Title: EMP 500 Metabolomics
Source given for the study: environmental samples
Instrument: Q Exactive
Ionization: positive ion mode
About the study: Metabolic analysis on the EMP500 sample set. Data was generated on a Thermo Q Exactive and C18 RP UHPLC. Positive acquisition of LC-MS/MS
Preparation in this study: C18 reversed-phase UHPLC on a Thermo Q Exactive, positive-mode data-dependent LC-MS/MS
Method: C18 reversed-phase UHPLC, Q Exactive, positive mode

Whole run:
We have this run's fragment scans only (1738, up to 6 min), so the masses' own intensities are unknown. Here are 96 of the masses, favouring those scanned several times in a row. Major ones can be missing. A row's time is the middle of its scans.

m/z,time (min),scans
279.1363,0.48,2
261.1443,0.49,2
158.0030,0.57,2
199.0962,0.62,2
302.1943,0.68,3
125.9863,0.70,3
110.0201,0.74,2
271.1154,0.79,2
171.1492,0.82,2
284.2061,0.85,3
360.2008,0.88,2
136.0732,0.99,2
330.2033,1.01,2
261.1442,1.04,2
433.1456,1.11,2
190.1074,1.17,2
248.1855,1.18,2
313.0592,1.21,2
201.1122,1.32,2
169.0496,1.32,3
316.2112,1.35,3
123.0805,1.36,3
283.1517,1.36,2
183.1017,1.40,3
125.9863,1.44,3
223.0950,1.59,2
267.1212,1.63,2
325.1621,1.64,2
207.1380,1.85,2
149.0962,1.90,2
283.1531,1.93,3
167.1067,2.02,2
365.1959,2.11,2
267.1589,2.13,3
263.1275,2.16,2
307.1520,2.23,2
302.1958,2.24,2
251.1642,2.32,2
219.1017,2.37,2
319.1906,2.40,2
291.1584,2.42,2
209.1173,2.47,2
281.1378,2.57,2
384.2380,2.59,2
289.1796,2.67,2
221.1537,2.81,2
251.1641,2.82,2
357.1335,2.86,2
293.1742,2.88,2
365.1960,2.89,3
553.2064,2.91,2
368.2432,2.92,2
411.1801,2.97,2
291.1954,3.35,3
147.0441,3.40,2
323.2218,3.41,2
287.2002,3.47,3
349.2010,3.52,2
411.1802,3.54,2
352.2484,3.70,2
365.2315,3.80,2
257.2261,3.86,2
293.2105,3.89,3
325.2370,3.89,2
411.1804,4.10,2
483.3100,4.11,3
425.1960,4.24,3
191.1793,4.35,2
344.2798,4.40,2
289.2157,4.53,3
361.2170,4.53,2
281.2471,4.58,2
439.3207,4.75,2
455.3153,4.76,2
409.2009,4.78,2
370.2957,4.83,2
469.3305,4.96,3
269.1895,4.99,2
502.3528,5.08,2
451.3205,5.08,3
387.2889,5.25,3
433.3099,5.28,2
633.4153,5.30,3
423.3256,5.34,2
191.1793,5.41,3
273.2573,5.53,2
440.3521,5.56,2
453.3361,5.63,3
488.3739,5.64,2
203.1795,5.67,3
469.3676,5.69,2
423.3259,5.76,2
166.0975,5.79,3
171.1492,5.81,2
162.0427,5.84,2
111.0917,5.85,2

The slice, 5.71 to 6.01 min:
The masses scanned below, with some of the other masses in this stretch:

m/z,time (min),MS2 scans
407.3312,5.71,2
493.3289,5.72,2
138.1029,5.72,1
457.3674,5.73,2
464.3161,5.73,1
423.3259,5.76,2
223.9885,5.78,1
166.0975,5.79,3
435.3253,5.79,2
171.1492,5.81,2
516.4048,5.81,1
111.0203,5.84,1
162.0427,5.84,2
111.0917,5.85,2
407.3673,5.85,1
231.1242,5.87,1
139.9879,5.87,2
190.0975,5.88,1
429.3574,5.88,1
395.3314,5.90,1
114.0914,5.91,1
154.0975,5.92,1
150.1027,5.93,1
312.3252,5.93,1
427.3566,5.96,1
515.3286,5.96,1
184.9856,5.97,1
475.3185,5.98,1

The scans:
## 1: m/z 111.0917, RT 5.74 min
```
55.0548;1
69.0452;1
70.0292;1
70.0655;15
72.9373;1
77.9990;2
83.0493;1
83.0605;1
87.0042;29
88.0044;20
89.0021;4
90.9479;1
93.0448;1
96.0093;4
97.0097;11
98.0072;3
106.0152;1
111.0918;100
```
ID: Tentative composition C6H11N2+. This spectrum alone may not be enough to confirm it.

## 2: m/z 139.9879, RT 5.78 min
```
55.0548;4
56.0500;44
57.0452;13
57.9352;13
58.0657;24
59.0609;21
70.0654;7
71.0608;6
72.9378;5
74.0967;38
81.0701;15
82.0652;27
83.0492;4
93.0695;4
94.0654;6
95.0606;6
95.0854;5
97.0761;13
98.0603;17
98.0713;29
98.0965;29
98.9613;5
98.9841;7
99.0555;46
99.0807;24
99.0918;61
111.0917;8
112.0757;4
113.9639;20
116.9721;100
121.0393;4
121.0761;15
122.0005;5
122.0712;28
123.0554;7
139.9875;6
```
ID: Formula: undetermined. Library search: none.

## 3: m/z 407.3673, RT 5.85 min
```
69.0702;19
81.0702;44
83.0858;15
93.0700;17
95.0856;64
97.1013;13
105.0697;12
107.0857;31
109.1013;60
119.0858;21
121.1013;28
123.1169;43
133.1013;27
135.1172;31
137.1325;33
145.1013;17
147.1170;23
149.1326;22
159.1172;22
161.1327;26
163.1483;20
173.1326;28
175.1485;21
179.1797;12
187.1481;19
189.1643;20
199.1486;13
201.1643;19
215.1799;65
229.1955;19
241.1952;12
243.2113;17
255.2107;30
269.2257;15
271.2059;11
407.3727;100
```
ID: Formula candidates: C30H47+ 0.89. Assuming C30H47+: fragment formulas: 269.2257 C20H29+, 255.2107 C19H27+, 243.2113 C18H27+, 241.1952 C18H25+, 229.1955 C17H25+, 215.1799 C16H23+, 201.1643 C15H21+, 199.1486 C15H19+, 189.1643 C14H21+, 187.1481 C14H19+, 179.1797 C13H23+, 175.1485 C13H19+, 163.1483 C12H19+, 161.1327 C12H17+, 149.1326 C11H17+, 137.1325 C10H17+, 119.0858 C9H11+, 109.1013 C8H13+, 107.0857 C8H11+, 105.0697 C8H9+, 97.1013 C7H13+, 95.0856 C7H11+, 93.0700 C7H9+, 83.0858 C6H11+, 81.0702 C6H9+, 69.0702 C5H9+. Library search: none.

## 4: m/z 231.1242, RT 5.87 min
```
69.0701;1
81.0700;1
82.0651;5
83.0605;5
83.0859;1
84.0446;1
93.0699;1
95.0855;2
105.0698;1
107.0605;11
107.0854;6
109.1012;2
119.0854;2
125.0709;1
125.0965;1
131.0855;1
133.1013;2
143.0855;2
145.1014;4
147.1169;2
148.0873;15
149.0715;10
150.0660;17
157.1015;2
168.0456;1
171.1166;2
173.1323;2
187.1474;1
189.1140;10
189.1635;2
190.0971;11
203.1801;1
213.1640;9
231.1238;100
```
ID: The ion is C12H15N4O+.
Peak formulas, by exact mass: m/z 231.1238 C12H15N4O+ (precursor); m/z 190.0971 C10H12N3O+ (loss of C2H3N); m/z 189.1140 C10H13N4+ (loss of C2H2O); m/z 150.0660 C7H8N3O+ (loss of C5H7N); m/z 149.0715 C8H9N2O+ (loss of C4H6N2); m/z 148.0873 C8H10N3+ (loss of C4H5NO); m/z 125.0965 C8H13O+; m/z 125.0709 C6H9N2O+; m/z 119.0854 C9H11+; m/z 109.1012 C8H13+; m/z 107.0854 C8H11+; m/z 107.0605 C6H7N2+; m/z 105.0698 C8H9+; m/z 95.0855 C7H11+; m/z 93.0699 C7H9+; m/z 84.0446 C4H6NO+; m/z 83.0859 C6H11+; m/z 83.0605 C4H7N2+; m/z 82.0651 C5H8N+; m/z 81.0700 C6H9+; m/z 69.0701 C5H9+

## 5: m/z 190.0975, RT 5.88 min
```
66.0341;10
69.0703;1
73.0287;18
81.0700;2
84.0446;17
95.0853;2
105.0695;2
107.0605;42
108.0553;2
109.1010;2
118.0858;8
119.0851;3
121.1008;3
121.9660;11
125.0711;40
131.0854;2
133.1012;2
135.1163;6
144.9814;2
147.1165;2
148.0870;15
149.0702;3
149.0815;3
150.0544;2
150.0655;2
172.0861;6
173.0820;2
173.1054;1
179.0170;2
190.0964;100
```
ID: Ion C10H12N3O+, likely [M+H]+ of C10H11N3O; structure open.
Candidates for C10H11N3O [M+H]+, with the chance of each: Cc1cc(C)n2c(=O)cc(C)nc2n1 (in silico): 12%; something else: 88%
Peak formulas, by exact mass: m/z 190.0964 C10H12N3O+ (precursor); m/z 172.0861 C10H10N3+ (loss of H2O); m/z 149.0702 C8H9N2O+ (loss of C2H3N); m/z 148.0870 C8H10N3+ (loss of C2H2O); m/z 125.0711 C6H9N2O+ (loss of C4H3N); m/z 119.0851 C9H11+ (loss of CHN3O); m/z 108.0553 C5H6N3+ (loss of C5H6O); m/z 107.0605 C6H7N2+ (loss of C4H5NO); m/z 105.0695 C8H9+ (loss of C2H3N3O); m/z 95.0853 C7H11+ (loss of C3HN3O); m/z 84.0446 C4H6NO+; m/z 81.0700 C6H9+; m/z 66.0341 C4H4N+

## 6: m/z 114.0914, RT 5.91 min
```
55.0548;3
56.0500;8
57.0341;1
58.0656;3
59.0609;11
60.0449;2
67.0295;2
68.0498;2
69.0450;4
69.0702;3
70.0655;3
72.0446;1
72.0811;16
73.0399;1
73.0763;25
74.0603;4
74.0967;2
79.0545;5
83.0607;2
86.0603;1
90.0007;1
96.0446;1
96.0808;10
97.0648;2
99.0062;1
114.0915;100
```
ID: Ion C6H12NO+, likely [M+H]+ of C6H11NO; structure open.
Candidates for C6H11NO [M+H]+, with the chance of each: Caprolactam, OC1=NCCCCC1: 25%; 3-iminohexan-2-one, CCCC(=N)C(C)=O: 7%; 4-iminohexan-2-one, CCC(=N)CC(C)=O: 4%; something else: 64%
Peak formulas, by exact mass: m/z 114.0915 C6H12NO+ (precursor); m/z 97.0648 C6H9O+ (loss of NH3); m/z 96.0808 C6H10N+ (loss of H2O); m/z 86.0603 C4H8NO+ (loss of C2H4); m/z 79.0545 C6H7+ (loss of H2O + NH3); m/z 74.0603 C3H8NO+ (loss of C3H4); m/z 72.0811 C4H10N+ (loss of C2H2O); m/z 72.0446 C3H6NO+ (loss of C3H6); m/z 70.0655 C4H8N+ (loss of C2H4O); m/z 69.0702 C5H9+ (loss of CH3NO); m/z 68.0498 C4H6N+ (loss of C2H6O); m/z 60.0449 C2H6NO+ (loss of C4H6); m/z 58.0656 C3H8N+ (loss of C3H4O); m/z 56.0500 C3H6N+ (loss of C3H6O); m/z 55.0548 C4H7+ (loss of C2H5NO)

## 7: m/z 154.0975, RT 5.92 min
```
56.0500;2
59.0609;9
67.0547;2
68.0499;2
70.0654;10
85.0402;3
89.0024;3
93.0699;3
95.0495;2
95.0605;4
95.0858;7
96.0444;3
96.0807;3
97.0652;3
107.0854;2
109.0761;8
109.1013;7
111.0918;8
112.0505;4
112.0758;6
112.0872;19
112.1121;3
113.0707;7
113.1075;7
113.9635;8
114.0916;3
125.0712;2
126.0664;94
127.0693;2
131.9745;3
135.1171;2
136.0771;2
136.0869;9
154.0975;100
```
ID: Ion C7H12N3O+, likely [M+H]+ of C7H11N3O; structure open.
Candidates for C7H11N3O [M+H]+, with the chance of each: N-Acetylhistamine, CC(=O)NCCc1c[nH]cn1: 23%; something else: 77%
Peak formulas, by exact mass: m/z 154.0975 C7H12N3O+ (precursor); m/z 136.0869 C7H10N3+ (loss of H2O); m/z 126.0664 C5H8N3O+ (loss of C2H4); m/z 113.0707 C5H9N2O+ (loss of C2H3N); m/z 112.0872 C5H10N3+ (loss of C2H2O); m/z 112.0758 C6H10NO+ (loss of CH2N2); m/z 111.0918 C6H11N2+ (loss of HNCO); m/z 109.0761 C6H9N2+ (loss of CH3NO); m/z 95.0605 C5H7N2+ (loss of C2H5NO); m/z 70.0654 C4H8N+ (loss of C3H4N2O); m/z 59.0609 C2H7N2+ (loss of C5H5NO)

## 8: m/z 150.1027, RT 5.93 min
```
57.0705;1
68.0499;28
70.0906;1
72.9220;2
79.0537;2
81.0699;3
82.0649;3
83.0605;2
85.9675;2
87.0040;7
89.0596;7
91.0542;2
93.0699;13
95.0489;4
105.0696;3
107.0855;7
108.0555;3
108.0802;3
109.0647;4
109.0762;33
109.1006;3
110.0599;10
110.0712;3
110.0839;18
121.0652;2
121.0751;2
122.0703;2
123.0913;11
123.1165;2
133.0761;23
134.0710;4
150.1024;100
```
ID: The ion is C8H12N3+.
Peak formulas, by exact mass: m/z 150.1024 C8H12N3+ (precursor); m/z 134.0710 C7H8N3+ (loss of CH4); m/z 133.0761 C8H9N2+ (loss of NH3); m/z 123.0913 C7H11N2+ (loss of HCN); m/z 110.0712 C5H8N3+ (loss of C3H4); m/z 109.0762 C6H9N2+ (loss of C2H3N); m/z 108.0802 C7H10N+ (loss of CH2N2); m/z 108.0555 C5H6N3+ (loss of C3H6); m/z 93.0699 C7H9+ (loss of CH3N3); m/z 91.0542 C7H7+ (loss of CH5N3); m/z 83.0605 C4H7N2+ (loss of C4H5N); m/z 82.0649 C5H8N+ (loss of C3H4N2); m/z 81.0699 C6H9+ (loss of C2H3N3); m/z 79.0537 C6H7+ (loss of C2H5N3); m/z 68.0499 C4H6N+ (loss of C4H6N2); m/z 57.0705 C4H9+ (loss of C4H3N3)

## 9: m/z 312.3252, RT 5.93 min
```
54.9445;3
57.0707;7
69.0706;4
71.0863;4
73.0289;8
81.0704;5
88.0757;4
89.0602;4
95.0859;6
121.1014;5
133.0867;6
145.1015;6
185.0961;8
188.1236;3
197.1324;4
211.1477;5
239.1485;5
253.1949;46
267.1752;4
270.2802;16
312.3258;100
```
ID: Tentative composition C20H42NO+. This scan alone may not settle the call.

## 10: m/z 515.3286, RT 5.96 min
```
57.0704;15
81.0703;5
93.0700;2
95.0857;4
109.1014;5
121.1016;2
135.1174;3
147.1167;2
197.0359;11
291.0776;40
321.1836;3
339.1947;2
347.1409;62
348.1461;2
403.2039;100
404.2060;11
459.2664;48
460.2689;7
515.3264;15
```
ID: Ion C31H48O4P+, likely [M+H]+ of C31H47O4P; structure open.
Peak formulas, by exact mass: m/z 515.3264 C31H48O4P+ (precursor); m/z 459.2664 C27H40O4P+ (loss of C4H8); m/z 403.2039 C23H32O4P+; m/z 347.1409 C19H24O4P+; m/z 291.0776 C15H16O4P+; m/z 197.0359 C9H10O3P+; m/z 109.1014 C8H13+; m/z 95.0857 C7H11+; m/z 81.0703 C6H9+; m/z 57.0704 C4H9+

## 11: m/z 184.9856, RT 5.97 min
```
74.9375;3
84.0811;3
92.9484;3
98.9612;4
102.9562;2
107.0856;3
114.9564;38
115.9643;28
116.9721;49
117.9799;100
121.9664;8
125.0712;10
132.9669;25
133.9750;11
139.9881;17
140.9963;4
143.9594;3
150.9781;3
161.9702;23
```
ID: Reads as inorganic or metal-containing ion.

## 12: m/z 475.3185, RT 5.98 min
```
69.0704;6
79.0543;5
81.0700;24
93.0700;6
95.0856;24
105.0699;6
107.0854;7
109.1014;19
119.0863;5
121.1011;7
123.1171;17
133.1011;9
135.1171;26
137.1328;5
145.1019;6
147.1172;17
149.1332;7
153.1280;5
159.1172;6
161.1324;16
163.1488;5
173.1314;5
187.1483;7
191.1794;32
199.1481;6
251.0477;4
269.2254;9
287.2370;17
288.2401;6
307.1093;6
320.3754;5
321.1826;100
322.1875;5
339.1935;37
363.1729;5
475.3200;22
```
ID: Tentative composition C30H44NaO3+.
Peak formulas, by exact mass: m/z 475.3200 C30H44NaO3+ (precursor); m/z 339.1935 C20H28NaO3+; m/z 321.1826 C20H26NaO2+; m/z 287.2370 C20H31O+; m/z 199.1481 C15H19+; m/z 191.1794 C14H23+; m/z 187.1483 C14H19+; m/z 163.1488 C12H19+; m/z 161.1324 C12H17+; m/z 153.1280 C10H17O+; m/z 149.1332 C11H17+; m/z 137.1328 C10H17+; m/z 119.0863 C9H11+; m/z 109.1014 C8H13+; m/z 107.0854 C8H11+; m/z 105.0699 C8H9+; m/z 95.0856 C7H11+; m/z 93.0700 C7H9+; m/z 81.0700 C6H9+; m/z 79.0543 C6H7+; m/z 69.0704 C5H9+

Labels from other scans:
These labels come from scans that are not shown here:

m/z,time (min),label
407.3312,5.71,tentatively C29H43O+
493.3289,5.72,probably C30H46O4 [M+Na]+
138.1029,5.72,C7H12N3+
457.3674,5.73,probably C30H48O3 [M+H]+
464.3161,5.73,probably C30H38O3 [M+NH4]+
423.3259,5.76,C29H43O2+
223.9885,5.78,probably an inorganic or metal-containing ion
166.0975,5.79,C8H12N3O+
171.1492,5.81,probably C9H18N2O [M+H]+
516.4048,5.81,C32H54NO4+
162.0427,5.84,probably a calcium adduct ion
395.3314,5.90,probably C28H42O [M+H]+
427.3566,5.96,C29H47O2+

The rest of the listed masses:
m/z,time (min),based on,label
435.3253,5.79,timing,probably [M+H-2H2O]+ of the molecule that gives 493.3289 (C30H46O4)
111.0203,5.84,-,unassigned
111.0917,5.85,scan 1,tentatively C6H11N2+
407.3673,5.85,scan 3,unassigned
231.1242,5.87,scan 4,C12H15N4O+
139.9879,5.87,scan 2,unassigned
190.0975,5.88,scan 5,probably C10H11N3O [M+H]+
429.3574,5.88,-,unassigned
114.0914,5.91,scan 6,probably C6H11NO [M+H]+
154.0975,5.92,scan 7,probably C7H11N3O [M+H]+
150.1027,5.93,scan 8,C8H12N3+
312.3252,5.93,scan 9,tentatively C20H42NO+
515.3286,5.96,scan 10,probably C31H47O4P [M+H]+
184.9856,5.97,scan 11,probably an inorganic or metal-containing ion
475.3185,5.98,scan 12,tentatively C30H44NaO3+

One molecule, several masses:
- At 5.72 min, 2 masses probably come from one molecule, C30H46O4: 493.3289 [M+Na]+ and 435.3253 [M+H-2H2O]+.